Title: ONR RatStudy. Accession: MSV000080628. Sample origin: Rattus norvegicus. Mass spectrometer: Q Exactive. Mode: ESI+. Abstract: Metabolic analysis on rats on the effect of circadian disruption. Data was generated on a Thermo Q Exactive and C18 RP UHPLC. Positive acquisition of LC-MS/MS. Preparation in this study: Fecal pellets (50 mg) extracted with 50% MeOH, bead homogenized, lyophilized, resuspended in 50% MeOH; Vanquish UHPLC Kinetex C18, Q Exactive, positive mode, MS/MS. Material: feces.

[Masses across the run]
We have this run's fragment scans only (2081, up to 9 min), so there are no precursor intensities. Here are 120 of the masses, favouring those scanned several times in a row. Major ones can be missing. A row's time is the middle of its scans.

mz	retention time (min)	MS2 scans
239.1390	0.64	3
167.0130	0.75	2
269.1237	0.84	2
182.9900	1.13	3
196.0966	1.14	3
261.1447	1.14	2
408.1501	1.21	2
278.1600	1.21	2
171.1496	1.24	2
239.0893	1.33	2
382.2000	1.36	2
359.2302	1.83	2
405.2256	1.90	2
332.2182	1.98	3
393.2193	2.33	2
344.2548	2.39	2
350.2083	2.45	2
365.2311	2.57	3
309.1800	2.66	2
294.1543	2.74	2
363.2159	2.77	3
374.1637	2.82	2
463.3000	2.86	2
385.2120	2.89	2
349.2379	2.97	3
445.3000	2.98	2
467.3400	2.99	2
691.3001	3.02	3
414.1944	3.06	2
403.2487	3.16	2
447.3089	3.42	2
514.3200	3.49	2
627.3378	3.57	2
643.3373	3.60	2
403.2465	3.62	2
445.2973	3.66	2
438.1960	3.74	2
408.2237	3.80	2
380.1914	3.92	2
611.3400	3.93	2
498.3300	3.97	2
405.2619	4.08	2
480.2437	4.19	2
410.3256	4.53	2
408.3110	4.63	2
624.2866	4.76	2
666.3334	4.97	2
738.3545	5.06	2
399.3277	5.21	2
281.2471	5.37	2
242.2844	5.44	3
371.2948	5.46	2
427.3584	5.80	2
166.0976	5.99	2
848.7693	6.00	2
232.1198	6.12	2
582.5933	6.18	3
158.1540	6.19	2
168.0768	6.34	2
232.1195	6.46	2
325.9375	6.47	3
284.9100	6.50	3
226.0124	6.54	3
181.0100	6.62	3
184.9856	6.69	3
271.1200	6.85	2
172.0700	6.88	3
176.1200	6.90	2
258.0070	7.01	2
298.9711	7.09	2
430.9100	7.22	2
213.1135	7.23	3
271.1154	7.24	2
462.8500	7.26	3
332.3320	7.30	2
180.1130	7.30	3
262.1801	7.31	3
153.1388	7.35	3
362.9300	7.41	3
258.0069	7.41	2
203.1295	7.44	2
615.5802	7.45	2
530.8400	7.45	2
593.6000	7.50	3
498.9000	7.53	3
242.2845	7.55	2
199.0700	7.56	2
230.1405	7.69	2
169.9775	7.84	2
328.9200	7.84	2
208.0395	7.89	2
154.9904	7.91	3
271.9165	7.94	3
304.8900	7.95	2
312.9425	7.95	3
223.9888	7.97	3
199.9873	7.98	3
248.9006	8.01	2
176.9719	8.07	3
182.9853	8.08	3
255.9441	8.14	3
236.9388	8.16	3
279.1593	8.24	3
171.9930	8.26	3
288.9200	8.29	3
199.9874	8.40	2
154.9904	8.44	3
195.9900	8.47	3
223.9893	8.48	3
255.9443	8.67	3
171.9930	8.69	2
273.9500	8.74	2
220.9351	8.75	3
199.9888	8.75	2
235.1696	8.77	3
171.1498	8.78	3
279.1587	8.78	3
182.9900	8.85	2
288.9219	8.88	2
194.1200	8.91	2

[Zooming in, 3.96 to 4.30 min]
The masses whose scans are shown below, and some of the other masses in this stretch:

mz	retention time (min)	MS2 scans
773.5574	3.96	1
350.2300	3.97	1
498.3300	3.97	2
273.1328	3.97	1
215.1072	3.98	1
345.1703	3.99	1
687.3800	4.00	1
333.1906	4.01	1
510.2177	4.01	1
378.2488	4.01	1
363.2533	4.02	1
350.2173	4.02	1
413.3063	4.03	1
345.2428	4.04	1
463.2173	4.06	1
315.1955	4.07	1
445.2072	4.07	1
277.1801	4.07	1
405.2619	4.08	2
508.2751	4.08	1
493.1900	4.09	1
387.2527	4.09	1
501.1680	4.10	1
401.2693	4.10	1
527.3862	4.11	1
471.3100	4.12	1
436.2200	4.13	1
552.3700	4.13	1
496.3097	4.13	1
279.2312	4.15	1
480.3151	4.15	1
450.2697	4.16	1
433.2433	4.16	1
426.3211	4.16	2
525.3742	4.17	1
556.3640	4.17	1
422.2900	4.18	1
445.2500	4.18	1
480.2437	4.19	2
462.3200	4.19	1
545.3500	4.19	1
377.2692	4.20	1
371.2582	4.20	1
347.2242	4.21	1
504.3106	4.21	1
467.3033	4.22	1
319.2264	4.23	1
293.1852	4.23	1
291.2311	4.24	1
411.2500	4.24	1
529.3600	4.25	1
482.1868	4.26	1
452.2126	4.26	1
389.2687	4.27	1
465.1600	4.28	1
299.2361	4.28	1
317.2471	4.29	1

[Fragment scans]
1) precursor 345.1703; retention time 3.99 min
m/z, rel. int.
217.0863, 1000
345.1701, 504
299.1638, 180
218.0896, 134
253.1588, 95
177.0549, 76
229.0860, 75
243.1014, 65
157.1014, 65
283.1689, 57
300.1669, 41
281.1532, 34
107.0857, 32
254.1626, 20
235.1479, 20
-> Likely formula C20H24O5 ([M+H]+, ion C20H25O5+). (p = 0.99). Likely class: Prenol lipids.
Fragment ions: m/z 345.1701 C20H25O5+ precursor; m/z 299.1638 C19H23O3+; m/z 283.1689 C19H23O2+; m/z 253.1588 C18H21O+; m/z 243.1014 C15H15O3+; m/z 229.0860 C14H13O3+; m/z 217.0863 C13H13O3+; m/z 177.0549 C10H9O3+; m/z 157.1014 C12H13+
Structure candidates for C20H24O5 [M+H]+, most likely first: 19% CC(C(=O)O)c1ccc2c(c1)C(=O)CC1C(C)(C(=O)O)CCCC21C (in silico); 5% CC1(C(=O)O)CCCC2(C)C3=C(CCC12)C(=O)C1=C(CC3)C(=O)OC1; 76% none of these

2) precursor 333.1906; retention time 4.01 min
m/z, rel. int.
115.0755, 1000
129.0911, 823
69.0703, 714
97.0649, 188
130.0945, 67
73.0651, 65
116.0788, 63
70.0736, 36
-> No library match. Candidate ion formulas, none certain: C16H29O7+, score 0.77. The first would be C16H28O7 as [M+H]+. If C16H29O7+: fragment formulas: 129.0911 C7H13O2+, 115.0755 C6H11O2+, 97.0649 C6H9O+, 73.0651 C4H9O+, 69.0703 C5H9+.

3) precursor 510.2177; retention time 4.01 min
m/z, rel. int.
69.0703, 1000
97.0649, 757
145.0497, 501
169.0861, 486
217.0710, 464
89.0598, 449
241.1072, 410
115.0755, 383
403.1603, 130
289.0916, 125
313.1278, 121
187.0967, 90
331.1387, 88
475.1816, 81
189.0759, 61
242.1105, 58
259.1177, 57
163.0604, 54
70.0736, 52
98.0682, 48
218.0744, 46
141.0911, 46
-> Likely formula C21H32O13 ([M+NH4]+, ion C21H36NO13+). (p = 0.97).
Fragment ions: m/z 475.1816 C21H31O12+; m/z 403.1603 C18H27O10+; m/z 331.1387 C15H23O8+; m/z 313.1278 C15H21O7+; m/z 289.0916 C12H17O8+; m/z 259.1177 C12H19O6+; m/z 241.1072 C12H17O5+; m/z 217.0710 C9H13O6+; m/z 189.0759 C8H13O5+; m/z 187.0967 C9H15O4+; m/z 169.0861 C9H13O3+; m/z 163.0604 C6H11O5+; m/z 145.0497 C6H9O4+; m/z 141.0911 C8H13O2+; m/z 115.0755 C6H11O2+; m/z 97.0649 C6H9O+; m/z 89.0598 C4H9O2+; m/z 69.0703 C5H9+

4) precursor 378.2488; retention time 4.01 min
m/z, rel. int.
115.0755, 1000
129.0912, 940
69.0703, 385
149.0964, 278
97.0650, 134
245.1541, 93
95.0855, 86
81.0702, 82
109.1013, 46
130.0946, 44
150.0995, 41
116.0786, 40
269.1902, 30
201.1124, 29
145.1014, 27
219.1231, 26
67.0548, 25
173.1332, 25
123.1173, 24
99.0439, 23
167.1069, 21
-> Likely formula C18H32O7 ([M+NH4]+, ion C18H36NO7+). (p = 0.96).
Fragment ions: m/z 245.1541 C16H21O2+; m/z 149.0964 C10H13O+; m/z 129.0912 C7H13O2+; m/z 115.0755 C6H11O2+; m/z 109.1013 C8H13+; m/z 97.0650 C6H9O+; m/z 95.0855 C7H11+; m/z 81.0702 C6H9+; m/z 69.0703 C5H9+

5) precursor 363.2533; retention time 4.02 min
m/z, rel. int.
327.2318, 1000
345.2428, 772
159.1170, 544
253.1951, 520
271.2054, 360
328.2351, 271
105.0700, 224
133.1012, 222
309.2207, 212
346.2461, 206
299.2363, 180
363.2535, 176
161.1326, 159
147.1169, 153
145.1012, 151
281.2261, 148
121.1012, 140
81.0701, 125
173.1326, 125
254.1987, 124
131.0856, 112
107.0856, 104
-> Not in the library, but it fragments like Digitoxigenin (CC12CCC(O)CC1CCC1C2CCC2(C)C(C3=CC(=O)OC3)CCC12O) offset by -12.0000 = -C. Likely C22H34O4, observed as [M+H]+. The scaffold is a hypothesis.
Fragment ions: m/z 363.2535 C22H35O4+ precursor; m/z 345.2428 C22H33O3+; m/z 327.2318 C22H31O2+; m/z 309.2207 C22H29O+; m/z 281.2261 C21H29+; m/z 173.1326 C13H17+; m/z 161.1326 C12H17+; m/z 159.1170 C12H15+; m/z 147.1169 C11H15+; m/z 145.1012 C11H13+; m/z 133.1012 C10H13+; m/z 131.0856 C10H11+; m/z 121.1012 C9H13+; m/z 107.0856 C8H11+; m/z 105.0700 C8H9+; m/z 81.0701 C6H9+

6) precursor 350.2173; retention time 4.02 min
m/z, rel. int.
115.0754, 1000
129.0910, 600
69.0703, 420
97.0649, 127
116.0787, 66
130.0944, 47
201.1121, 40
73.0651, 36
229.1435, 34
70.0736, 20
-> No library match. Candidate ion formulas, none certain: C16H32NO7+, score 0.79. The first would be C16H28O7 as [M+NH4]+. If C16H32NO7+: fragment formulas: 129.0910 C7H13O2+, 115.0754 C6H11O2+, 97.0649 C6H9O+, 69.0703 C5H9+.

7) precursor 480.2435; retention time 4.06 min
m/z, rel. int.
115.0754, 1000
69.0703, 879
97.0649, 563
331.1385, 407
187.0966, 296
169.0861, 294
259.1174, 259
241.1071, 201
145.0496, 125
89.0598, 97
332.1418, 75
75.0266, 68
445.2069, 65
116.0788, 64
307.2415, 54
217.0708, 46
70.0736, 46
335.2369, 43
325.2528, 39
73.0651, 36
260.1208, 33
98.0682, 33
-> Likely formula C21H34O11 ([M+NH4]+, ion C21H38NO11+). (p = 0.99). Likely class: Carboxylic acids and derivatives.
Fragment ions: m/z 445.2069 C21H33O10+; m/z 331.1385 C15H23O8+; m/z 259.1174 C12H19O6+; m/z 241.1071 C12H17O5+; m/z 217.0708 C9H13O6+; m/z 187.0966 C9H15O4+; m/z 169.0861 C9H13O3+; m/z 145.0496 C6H9O4+; m/z 115.0754 C6H11O2+; m/z 97.0649 C6H9O+; m/z 89.0598 C4H9O2+; m/z 69.0703 C5H9+

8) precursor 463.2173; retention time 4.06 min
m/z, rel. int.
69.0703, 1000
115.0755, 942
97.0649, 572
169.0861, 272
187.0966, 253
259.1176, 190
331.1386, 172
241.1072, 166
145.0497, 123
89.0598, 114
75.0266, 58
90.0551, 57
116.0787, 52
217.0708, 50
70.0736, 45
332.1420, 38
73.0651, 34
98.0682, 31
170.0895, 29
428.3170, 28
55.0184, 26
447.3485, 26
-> Tentative composition C21H35O11+. (p = 0.59).
Fragment ions: m/z 331.1386 C15H23O8+; m/z 259.1176 C12H19O6+; m/z 241.1072 C12H17O5+; m/z 217.0708 C9H13O6+; m/z 187.0966 C9H15O4+; m/z 169.0861 C9H13O3+; m/z 145.0497 C6H9O4+; m/z 115.0755 C6H11O2+; m/z 97.0649 C6H9O+; m/z 89.0598 C4H9O2+; m/z 69.0703 C5H9+

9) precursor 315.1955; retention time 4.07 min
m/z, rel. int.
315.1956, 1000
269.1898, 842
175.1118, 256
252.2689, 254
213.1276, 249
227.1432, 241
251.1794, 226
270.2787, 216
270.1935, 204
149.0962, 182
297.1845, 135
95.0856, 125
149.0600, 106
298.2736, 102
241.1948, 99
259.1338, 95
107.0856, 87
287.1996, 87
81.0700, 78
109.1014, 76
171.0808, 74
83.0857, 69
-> The ion is C20H27O3+. (p = 1.00).
Fragment ions: m/z 315.1956 C20H27O3+ precursor; m/z 297.1845 C20H25O2+; m/z 287.1996 C19H27O2+; m/z 269.1898 C19H25O+; m/z 259.1338 C16H19O3+; m/z 251.1794 C19H23+; m/z 241.1948 C18H25+; m/z 227.1432 C16H19O+; m/z 213.1276 C15H17O+; m/z 175.1118 C12H15O+; m/z 171.0808 C12H11O+; m/z 149.0962 C10H13O+; m/z 149.0600 C9H9O2+; m/z 109.1014 C8H13+; m/z 107.0856 C8H11+; m/z 95.0856 C7H11+; m/z 83.0857 C6H11+; m/z 81.0700 C6H9+

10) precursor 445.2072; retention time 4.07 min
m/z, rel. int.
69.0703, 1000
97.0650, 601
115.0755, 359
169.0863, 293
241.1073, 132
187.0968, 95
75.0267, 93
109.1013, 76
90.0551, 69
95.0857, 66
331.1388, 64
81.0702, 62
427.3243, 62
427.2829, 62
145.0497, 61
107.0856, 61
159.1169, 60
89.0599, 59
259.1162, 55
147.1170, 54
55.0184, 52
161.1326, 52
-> Tentative composition C21H33O10+. (p = 0.70).
Fragment ions: m/z 331.1388 C15H23O8+; m/z 259.1162 C12H19O6+; m/z 241.1073 C12H17O5+; m/z 187.0968 C9H15O4+; m/z 169.0863 C9H13O3+; m/z 161.1326 C12H17+; m/z 159.1169 C12H15+; m/z 147.1170 C11H15+; m/z 145.0497 C6H9O4+; m/z 115.0755 C6H11O2+; m/z 109.1013 C8H13+; m/z 107.0856 C8H11+; m/z 97.0650 C6H9O+; m/z 95.0857 C7H11+; m/z 89.0599 C4H9O2+; m/z 81.0702 C6H9+; m/z 69.0703 C5H9+; m/z 55.0184 C3H3O+

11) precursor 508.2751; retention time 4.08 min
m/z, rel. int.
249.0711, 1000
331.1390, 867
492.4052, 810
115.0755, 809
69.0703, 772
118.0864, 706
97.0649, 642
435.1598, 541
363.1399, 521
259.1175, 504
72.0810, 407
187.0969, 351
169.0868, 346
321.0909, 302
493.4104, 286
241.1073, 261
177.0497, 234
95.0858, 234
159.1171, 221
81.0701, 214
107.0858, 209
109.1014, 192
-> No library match. No formula scored well. Small ions: 159.1171 C12H15+, 118.0864 C5H12NO2+, 109.1014 C8H13+, 107.0858 C8H11+, 95.0858 C7H11+, 81.0701 C6H9+, 72.0810 C4H10N+, 69.0703 C5H9+.

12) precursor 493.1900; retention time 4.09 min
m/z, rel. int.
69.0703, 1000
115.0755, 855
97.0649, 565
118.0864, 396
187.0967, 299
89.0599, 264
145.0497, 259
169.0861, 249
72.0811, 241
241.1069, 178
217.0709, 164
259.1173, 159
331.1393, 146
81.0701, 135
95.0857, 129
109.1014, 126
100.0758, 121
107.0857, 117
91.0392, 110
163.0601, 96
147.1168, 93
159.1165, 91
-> Appears at about the same time as scan 3, and together they fit one molecule, C21H32O13, as [M+NH4]+ there and [M+H]+ here. The ion is then C21H33O13+.
Fragment ions: m/z 331.1393 C15H23O8+; m/z 259.1173 C12H19O6+; m/z 241.1069 C12H17O5+; m/z 217.0709 C9H13O6+; m/z 187.0967 C9H15O4+; m/z 169.0861 C9H13O3+; m/z 163.0601 C6H11O5+; m/z 159.1165 C12H15+; m/z 147.1168 C11H15+; m/z 145.0497 C6H9O4+; m/z 115.0755 C6H11O2+; m/z 109.1014 C8H13+; m/z 107.0857 C8H11+; m/z 97.0649 C6H9O+; m/z 95.0857 C7H11+; m/z 91.0392 C3H7O3+; m/z 89.0599 C4H9O2+; m/z 81.0701 C6H9+; m/z 69.0703 C5H9+

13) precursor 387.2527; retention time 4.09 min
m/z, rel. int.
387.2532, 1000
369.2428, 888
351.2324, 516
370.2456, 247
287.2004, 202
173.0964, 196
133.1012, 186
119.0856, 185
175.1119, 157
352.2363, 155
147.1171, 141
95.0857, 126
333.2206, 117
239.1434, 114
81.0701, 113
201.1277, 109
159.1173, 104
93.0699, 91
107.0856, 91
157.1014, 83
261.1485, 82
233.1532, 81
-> Level 3: related to the [M+H-H2O]+ ion of a known compound, CC(CCC(=O)O)C1CCC2C3CC(=O)C4CC(O)CCC4(C)C3CCC12C, with +O -H2 (+13.9793 Da). Ion formula C24H35O4+. The formula is firmer than the structure.
Fragment ions: m/z 387.2532 C24H35O4+ precursor; m/z 369.2428 C24H33O3+; m/z 351.2324 C24H31O2+; m/z 333.2206 C24H29O+; m/z 239.1434 C17H19O+; m/z 201.1277 C14H17O+; m/z 175.1119 C12H15O+; m/z 173.0964 C12H13O+; m/z 159.1173 C12H15+; m/z 157.1014 C12H13+; m/z 147.1171 C11H15+; m/z 133.1012 C10H13+; m/z 119.0856 C9H11+; m/z 107.0856 C8H11+; m/z 95.0857 C7H11+

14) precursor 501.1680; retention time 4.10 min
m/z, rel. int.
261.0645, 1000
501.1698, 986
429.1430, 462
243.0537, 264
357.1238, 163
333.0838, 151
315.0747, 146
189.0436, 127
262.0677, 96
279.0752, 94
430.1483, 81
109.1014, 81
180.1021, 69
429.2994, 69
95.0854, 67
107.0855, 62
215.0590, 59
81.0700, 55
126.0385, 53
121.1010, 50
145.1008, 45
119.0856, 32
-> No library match. No formula scored well. Small ions: 109.1014 C8H13+, 107.0855 C8H11+, 95.0854 C7H11+, 81.0700 C6H9+.

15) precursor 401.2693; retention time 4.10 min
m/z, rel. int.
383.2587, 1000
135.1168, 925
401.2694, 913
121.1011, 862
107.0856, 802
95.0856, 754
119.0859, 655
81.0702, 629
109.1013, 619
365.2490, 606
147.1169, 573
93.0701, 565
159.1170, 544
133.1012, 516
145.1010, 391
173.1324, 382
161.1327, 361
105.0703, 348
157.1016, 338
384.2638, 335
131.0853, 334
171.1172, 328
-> The ion is C25H37O4+. (p = 0.99).
Fragment ions: m/z 401.2694 C25H37O4+ precursor; m/z 383.2587 C25H35O3+; m/z 365.2490 C25H33O2+; m/z 173.1324 C13H17+; m/z 171.1172 C13H15+; m/z 161.1327 C12H17+; m/z 159.1170 C12H15+; m/z 157.1016 C12H13+; m/z 147.1169 C11H15+; m/z 145.1010 C11H13+; m/z 135.1168 C10H15+; m/z 133.1012 C10H13+; m/z 131.0853 C10H11+; m/z 121.1011 C9H13+; m/z 119.0859 C9H11+; m/z 109.1013 C8H13+; m/z 107.0856 C8H11+; m/z 105.0703 C8H9+; m/z 95.0856 C7H11+; m/z 93.0701 C7H9+; m/z 81.0702 C6H9+

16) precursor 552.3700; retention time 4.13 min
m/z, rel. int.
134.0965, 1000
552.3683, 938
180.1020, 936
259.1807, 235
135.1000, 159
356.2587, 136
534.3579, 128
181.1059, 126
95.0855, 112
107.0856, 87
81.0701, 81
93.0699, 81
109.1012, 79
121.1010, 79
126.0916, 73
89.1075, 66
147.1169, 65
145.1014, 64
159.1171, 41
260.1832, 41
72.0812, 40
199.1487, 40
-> Level 4: C34H50NO5+.
Fragment ions: m/z 552.3683 C34H50NO5+ precursor; m/z 534.3579 C34H48NO4+; m/z 356.2587 C23H34NO2+; m/z 180.1020 C10H14NO2+; m/z 159.1171 C12H15+; m/z 147.1169 C11H15+; m/z 145.1014 C11H13+; m/z 134.0965 C9H12N+; m/z 126.0916 C7H12NO+; m/z 121.1010 C9H13+; m/z 109.1012 C8H13+; m/z 107.0856 C8H11+; m/z 95.0855 C7H11+; m/z 93.0699 C7H9+; m/z 81.0701 C6H9+; m/z 72.0812 C4H10N+

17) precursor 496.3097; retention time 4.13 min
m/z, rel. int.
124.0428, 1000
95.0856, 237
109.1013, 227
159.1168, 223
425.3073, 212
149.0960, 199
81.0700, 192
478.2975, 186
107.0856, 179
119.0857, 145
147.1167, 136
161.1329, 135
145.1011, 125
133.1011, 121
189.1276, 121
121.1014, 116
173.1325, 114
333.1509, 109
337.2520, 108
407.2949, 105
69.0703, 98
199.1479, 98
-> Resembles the [M+H-H2O]+ spectrum of (((3a,4b,7a)-3,4,7-trihydroxy-24-oxocholan-24-yl)amino)ethanesulfonic acid (CC(CCC(=O)NCCS(=O)(=O)O)C1CCC2C3C(O)CC4C(O)C(O)CCC4(C)C3CCC12C, m/z 498.2884); the precursor differs by +CH2 -O. Ion formula C27H46NO5S+. The scaffold is a hypothesis.
Fragment ions: m/z 337.2520 C24H33O+; m/z 199.1479 C15H19+; m/z 189.1276 C13H17O+; m/z 173.1325 C13H17+; m/z 161.1329 C12H17+; m/z 159.1168 C12H15+; m/z 147.1167 C11H15+; m/z 145.1011 C11H13+; m/z 133.1011 C10H13+; m/z 124.0428 C3H10NO2S+; m/z 121.1014 C9H13+; m/z 119.0857 C9H11+; m/z 109.1013 C8H13+; m/z 107.0856 C8H11+; m/z 95.0856 C7H11+; m/z 81.0700 C6H9+

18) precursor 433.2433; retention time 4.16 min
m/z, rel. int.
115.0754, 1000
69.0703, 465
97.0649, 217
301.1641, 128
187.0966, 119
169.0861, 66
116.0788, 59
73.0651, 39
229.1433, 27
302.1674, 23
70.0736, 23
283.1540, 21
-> Likely formula C21H36O9 ([M+H]+, ion C21H37O9+). (p = 0.77).
Fragment ions: m/z 301.1641 C15H25O6+; m/z 187.0966 C9H15O4+; m/z 169.0861 C9H13O3+; m/z 115.0754 C6H11O2+; m/z 97.0649 C6H9O+; m/z 69.0703 C5H9+

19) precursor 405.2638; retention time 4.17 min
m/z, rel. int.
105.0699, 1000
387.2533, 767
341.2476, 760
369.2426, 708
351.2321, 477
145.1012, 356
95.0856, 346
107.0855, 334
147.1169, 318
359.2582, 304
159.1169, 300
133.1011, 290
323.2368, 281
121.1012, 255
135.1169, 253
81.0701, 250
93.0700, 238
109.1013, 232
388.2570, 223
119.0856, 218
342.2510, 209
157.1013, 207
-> The ion is C24H37O5+. (p = 1.00).
Fragment ions: m/z 387.2533 C24H35O4+; m/z 369.2426 C24H33O3+; m/z 359.2582 C23H35O3+; m/z 351.2321 C24H31O2+; m/z 341.2476 C23H33O2+; m/z 323.2368 C23H31O+; m/z 159.1169 C12H15+; m/z 157.1013 C12H13+; m/z 147.1169 C11H15+; m/z 145.1012 C11H13+; m/z 135.1169 C10H15+; m/z 133.1011 C10H13+; m/z 121.1012 C9H13+; m/z 119.0856 C9H11+; m/z 109.1013 C8H13+; m/z 107.0855 C8H11+; m/z 105.0699 C8H9+; m/z 95.0856 C7H11+; m/z 93.0700 C7H9+; m/z 81.0701 C6H9+

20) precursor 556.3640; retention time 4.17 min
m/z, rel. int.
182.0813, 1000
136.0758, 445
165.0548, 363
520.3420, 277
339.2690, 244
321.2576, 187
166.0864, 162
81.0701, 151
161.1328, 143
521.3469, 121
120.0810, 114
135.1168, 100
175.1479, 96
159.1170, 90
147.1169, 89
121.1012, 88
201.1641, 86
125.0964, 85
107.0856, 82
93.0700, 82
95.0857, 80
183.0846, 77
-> [M+H]+ of C33H49NO6: Tyr-DCA, CC(CCC(=O)NC(Cc1ccc(O)cc1)C(=O)O)C1CCC2C3CCC4CC(O)CCC4(C)C3CC(O)C12C, or an isomer much like it. (p = 0.97).
Fragment ions: m/z 520.3420 C33H46NO4+; m/z 339.2690 C24H35O+; m/z 321.2576 C24H33+; m/z 201.1641 C15H21+; m/z 182.0813 C9H12NO3+; m/z 175.1479 C13H19+; m/z 166.0864 C9H12NO2+; m/z 165.0548 C9H9O3+; m/z 161.1328 C12H17+; m/z 159.1170 C12H15+; m/z 147.1169 C11H15+; m/z 136.0758 C8H10NO+; m/z 135.1168 C10H15+; m/z 125.0964 C8H13O+; m/z 121.1012 C9H13+; m/z 120.0810 C8H10N+; m/z 107.0856 C8H11+; m/z 95.0857 C7H11+; m/z 93.0700 C7H9+; m/z 81.0701 C6H9+
Structure candidates for C33H49NO6 [M+H]+, most likely first: 35% Tyr-DCA, CC(CCC(=O)NC(Cc1ccc(O)cc1)C(=O)O)C1CCC2C3CCC4CC(O)CCC4(C)C3CC(O)C12C; 8% Tyr-CDCA, CC(CCC(=O)NC(Cc1ccc(O)cc1)C(=O)O)C1CCC2C3C(O)CC4CC(O)CCC4(C)C3CCC12C; 57% none of these

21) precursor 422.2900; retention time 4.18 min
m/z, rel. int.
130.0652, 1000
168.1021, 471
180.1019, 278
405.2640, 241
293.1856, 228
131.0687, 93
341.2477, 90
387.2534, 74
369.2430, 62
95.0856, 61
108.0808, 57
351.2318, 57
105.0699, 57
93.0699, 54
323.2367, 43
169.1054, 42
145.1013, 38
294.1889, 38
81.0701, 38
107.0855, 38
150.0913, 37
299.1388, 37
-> The ion is C24H40NO5+. (p = 1.00). Likely class: Steroids and steroid derivatives.
Fragment ions: m/z 405.2640 C24H37O5+; m/z 387.2534 C24H35O4+; m/z 369.2430 C24H33O3+; m/z 351.2318 C24H31O2+; m/z 341.2477 C23H33O2+; m/z 323.2367 C23H31O+; m/z 180.1019 C10H14NO2+; m/z 168.1021 C9H14NO2+; m/z 105.0699 C8H9+; m/z 95.0856 C7H11+; m/z 93.0699 C7H9+

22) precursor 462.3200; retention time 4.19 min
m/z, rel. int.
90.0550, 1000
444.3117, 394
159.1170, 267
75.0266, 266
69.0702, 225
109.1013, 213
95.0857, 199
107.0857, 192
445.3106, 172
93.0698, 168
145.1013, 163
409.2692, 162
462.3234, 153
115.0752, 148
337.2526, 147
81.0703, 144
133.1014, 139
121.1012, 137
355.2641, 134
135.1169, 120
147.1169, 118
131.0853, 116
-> The ion is C27H44NO5+. (p = 1.00). Likely class: Steroids and steroid derivatives.
Fragment ions: m/z 462.3234 C27H44NO5+ precursor; m/z 444.3117 C27H42NO4+; m/z 355.2641 C24H35O2+; m/z 337.2526 C24H33O+; m/z 159.1170 C12H15+; m/z 147.1169 C11H15+; m/z 145.1013 C11H13+; m/z 135.1169 C10H15+; m/z 133.1014 C10H13+; m/z 131.0853 C10H11+; m/z 121.1012 C9H13+; m/z 115.0752 C6H11O2+; m/z 109.1013 C8H13+; m/z 107.0857 C8H11+; m/z 95.0857 C7H11+; m/z 93.0698 C7H9+; m/z 90.0550 C3H8NO2+; m/z 81.0703 C6H9+; m/z 69.0702 C5H9+

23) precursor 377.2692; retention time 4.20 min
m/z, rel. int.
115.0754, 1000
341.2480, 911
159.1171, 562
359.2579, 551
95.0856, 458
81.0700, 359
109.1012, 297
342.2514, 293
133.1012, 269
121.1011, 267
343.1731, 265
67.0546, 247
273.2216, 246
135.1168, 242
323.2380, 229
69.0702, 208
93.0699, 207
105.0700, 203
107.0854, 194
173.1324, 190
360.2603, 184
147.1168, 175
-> Likely formula C23H36O4 ([M+H]+, ion C23H37O4+). (p = 0.76). Likely class: Steroids and steroid derivatives.
Fragment ions: m/z 359.2579 C23H35O3+; m/z 341.2480 C23H33O2+; m/z 323.2380 C23H31O+; m/z 273.2216 C19H29O+; m/z 173.1324 C13H17+; m/z 159.1171 C12H15+; m/z 147.1168 C11H15+; m/z 135.1168 C10H15+; m/z 133.1012 C10H13+; m/z 121.1011 C9H13+; m/z 115.0754 C6H11O2+; m/z 109.1012 C8H13+; m/z 107.0854 C8H11+; m/z 105.0700 C8H9+; m/z 95.0856 C7H11+; m/z 93.0699 C7H9+; m/z 81.0700 C6H9+; m/z 69.0702 C5H9+; m/z 67.0546 C5H7+
Structure candidates for C23H36O4 [M+H]+, most likely first: 11% CC(CC(=O)O)C1CCC2C3CC(O)C4CC(=O)CCC4(C)C3CCC12C; 4% Nor-3k, 7a-COOH, CC(CC(=O)O)C1CCC2C3C(O)CC4CC(=O)CCC4(C)C3CCC12C; 4% CC(CC(=O)O)C1CCC2C3C=CC4CC(O)CCC4(C)C3CC(O)C12C; 81% none of these

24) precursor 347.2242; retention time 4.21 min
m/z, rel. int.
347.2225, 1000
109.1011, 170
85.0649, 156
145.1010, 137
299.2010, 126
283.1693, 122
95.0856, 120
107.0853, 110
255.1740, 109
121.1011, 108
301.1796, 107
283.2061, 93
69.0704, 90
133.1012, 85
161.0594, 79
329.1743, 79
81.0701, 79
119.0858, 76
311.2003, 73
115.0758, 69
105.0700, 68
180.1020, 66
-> Likely formula C21H30O4 ([M+H]+, ion C21H31O4+). (p = 0.80).
Fragment ions: m/z 347.2225 C21H31O4+ precursor; m/z 311.2003 C21H27O2+; m/z 301.1796 C19H25O3+; m/z 299.2010 C20H27O2+; m/z 283.2061 C20H27O+; m/z 283.1693 C19H23O2+; m/z 255.1740 C18H23O+; m/z 161.0594 C10H9O2+; m/z 145.1010 C11H13+; m/z 133.1012 C10H13+; m/z 121.1011 C9H13+; m/z 119.0858 C9H11+; m/z 115.0758 C6H11O2+; m/z 109.1011 C8H13+; m/z 107.0853 C8H11+; m/z 105.0700 C8H9+; m/z 95.0856 C7H11+; m/z 85.0649 C5H9O+; m/z 81.0701 C6H9+; m/z 69.0704 C5H9+

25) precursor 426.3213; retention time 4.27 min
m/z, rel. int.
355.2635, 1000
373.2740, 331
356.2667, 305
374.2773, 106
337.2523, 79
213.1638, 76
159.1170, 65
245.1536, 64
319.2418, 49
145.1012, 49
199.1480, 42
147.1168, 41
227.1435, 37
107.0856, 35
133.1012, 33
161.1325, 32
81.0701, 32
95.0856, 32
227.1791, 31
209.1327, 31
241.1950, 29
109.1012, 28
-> [M+NH4]+, C24H40O5, CC(CCC(=O)O)C1CCC2C3C(O)CC4CC(O)CCC4(C)C3CC(O)C12C, cholic acid [level 2].
Fragment ions: m/z 373.2740 C24H37O3+; m/z 355.2635 C24H35O2+; m/z 337.2523 C24H33O+; m/z 227.1791 C17H23+; m/z 227.1435 C16H19O+; m/z 213.1638 C16H21+; m/z 209.1327 C16H17+; m/z 199.1480 C15H19+; m/z 161.1325 C12H17+; m/z 159.1170 C12H15+; m/z 147.1168 C11H15+; m/z 145.1012 C11H13+; m/z 133.1012 C10H13+; m/z 107.0856 C8H11+; m/z 95.0856 C7H11+; m/z 81.0701 C6H9+

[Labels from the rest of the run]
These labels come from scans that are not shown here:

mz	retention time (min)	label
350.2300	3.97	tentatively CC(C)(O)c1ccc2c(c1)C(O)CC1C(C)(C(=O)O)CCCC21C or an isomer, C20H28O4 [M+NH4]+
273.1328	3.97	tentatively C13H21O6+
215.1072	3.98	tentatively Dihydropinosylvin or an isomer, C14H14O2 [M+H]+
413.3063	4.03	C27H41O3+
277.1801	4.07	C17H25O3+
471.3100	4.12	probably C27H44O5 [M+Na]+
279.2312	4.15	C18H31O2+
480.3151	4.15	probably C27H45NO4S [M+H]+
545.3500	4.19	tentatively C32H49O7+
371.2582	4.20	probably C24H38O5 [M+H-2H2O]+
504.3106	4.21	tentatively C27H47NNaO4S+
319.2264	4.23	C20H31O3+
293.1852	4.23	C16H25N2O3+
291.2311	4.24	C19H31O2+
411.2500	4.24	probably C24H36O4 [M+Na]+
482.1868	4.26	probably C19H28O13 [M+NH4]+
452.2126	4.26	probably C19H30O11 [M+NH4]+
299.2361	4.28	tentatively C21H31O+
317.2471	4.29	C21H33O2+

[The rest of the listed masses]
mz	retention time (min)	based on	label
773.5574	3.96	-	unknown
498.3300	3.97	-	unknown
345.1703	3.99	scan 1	probably C20H24O5 [M+H]+
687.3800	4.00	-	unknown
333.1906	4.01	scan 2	unknown
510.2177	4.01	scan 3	probably C21H32O13 [M+NH4]+
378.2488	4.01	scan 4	probably C18H32O7 [M+NH4]+
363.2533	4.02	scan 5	probably C22H34O4 [M+H]+
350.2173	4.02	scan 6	unknown
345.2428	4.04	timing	probably [M+H-H2O]+ of the molecule that gives 363.2533 (C22H34O4)
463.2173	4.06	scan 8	tentatively C21H35O11+
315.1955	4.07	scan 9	C20H27O3+
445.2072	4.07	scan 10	tentatively C21H33O10+
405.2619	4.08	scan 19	C24H37O5+
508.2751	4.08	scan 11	unknown
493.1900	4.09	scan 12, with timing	probably [M+H]+ of the molecule that gives 510.2177 (C21H32O13)
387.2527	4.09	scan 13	C24H35O4+
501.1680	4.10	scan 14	unknown
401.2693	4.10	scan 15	C25H37O4+
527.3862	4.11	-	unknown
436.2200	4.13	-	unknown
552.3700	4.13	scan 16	C34H50NO5+
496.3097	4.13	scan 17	C27H46NO5S+
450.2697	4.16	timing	probably [M+NH4]+ of the molecule that gives 433.2433 (C21H36O9)
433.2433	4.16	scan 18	probably C21H36O9 [M+H]+
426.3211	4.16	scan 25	putatively cholic acid, C24H40O5 [M+NH4]+
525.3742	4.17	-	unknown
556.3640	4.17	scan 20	Tyr-DCA or an isomer, C33H49NO6 [M+H]+
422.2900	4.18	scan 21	C24H40NO5+
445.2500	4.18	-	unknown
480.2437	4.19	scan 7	probably C21H34O11 [M+NH4]+
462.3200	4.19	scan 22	C27H44NO5+
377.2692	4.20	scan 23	probably C23H36O4 [M+H]+
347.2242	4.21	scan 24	probably C21H30O4 [M+H]+
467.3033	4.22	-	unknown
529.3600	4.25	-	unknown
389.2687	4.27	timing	probably [M+H]+ of the molecule that gives 411.2500 (C24H36O4)
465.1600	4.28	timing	probably [M+H]+ of the molecule that gives 482.1868 (C19H28O13)

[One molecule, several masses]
- At 4.01 min, 2 masses probably come from one molecule, C21H32O13: 510.2177 [M+NH4]+ and 493.1900 [M+H]+.
- At 4.02 min, 2 masses probably come from one molecule, C22H34O4: 363.2533 [M+H]+ and 345.2428 [M+H-H2O]+.
- At 4.16 min, 2 masses probably come from one molecule, C21H36O9: 433.2433 [M+H]+ and 450.2697 [M+NH4]+.
- At 4.24 min, 2 masses probably come from one molecule, C24H36O4: 411.2500 [M+Na]+ and 389.2687 [M+H]+.
- At 4.26 min, 2 masses probably come from one molecule, C19H28O13: 482.1868 [M+NH4]+ and 465.1600 [M+H]+.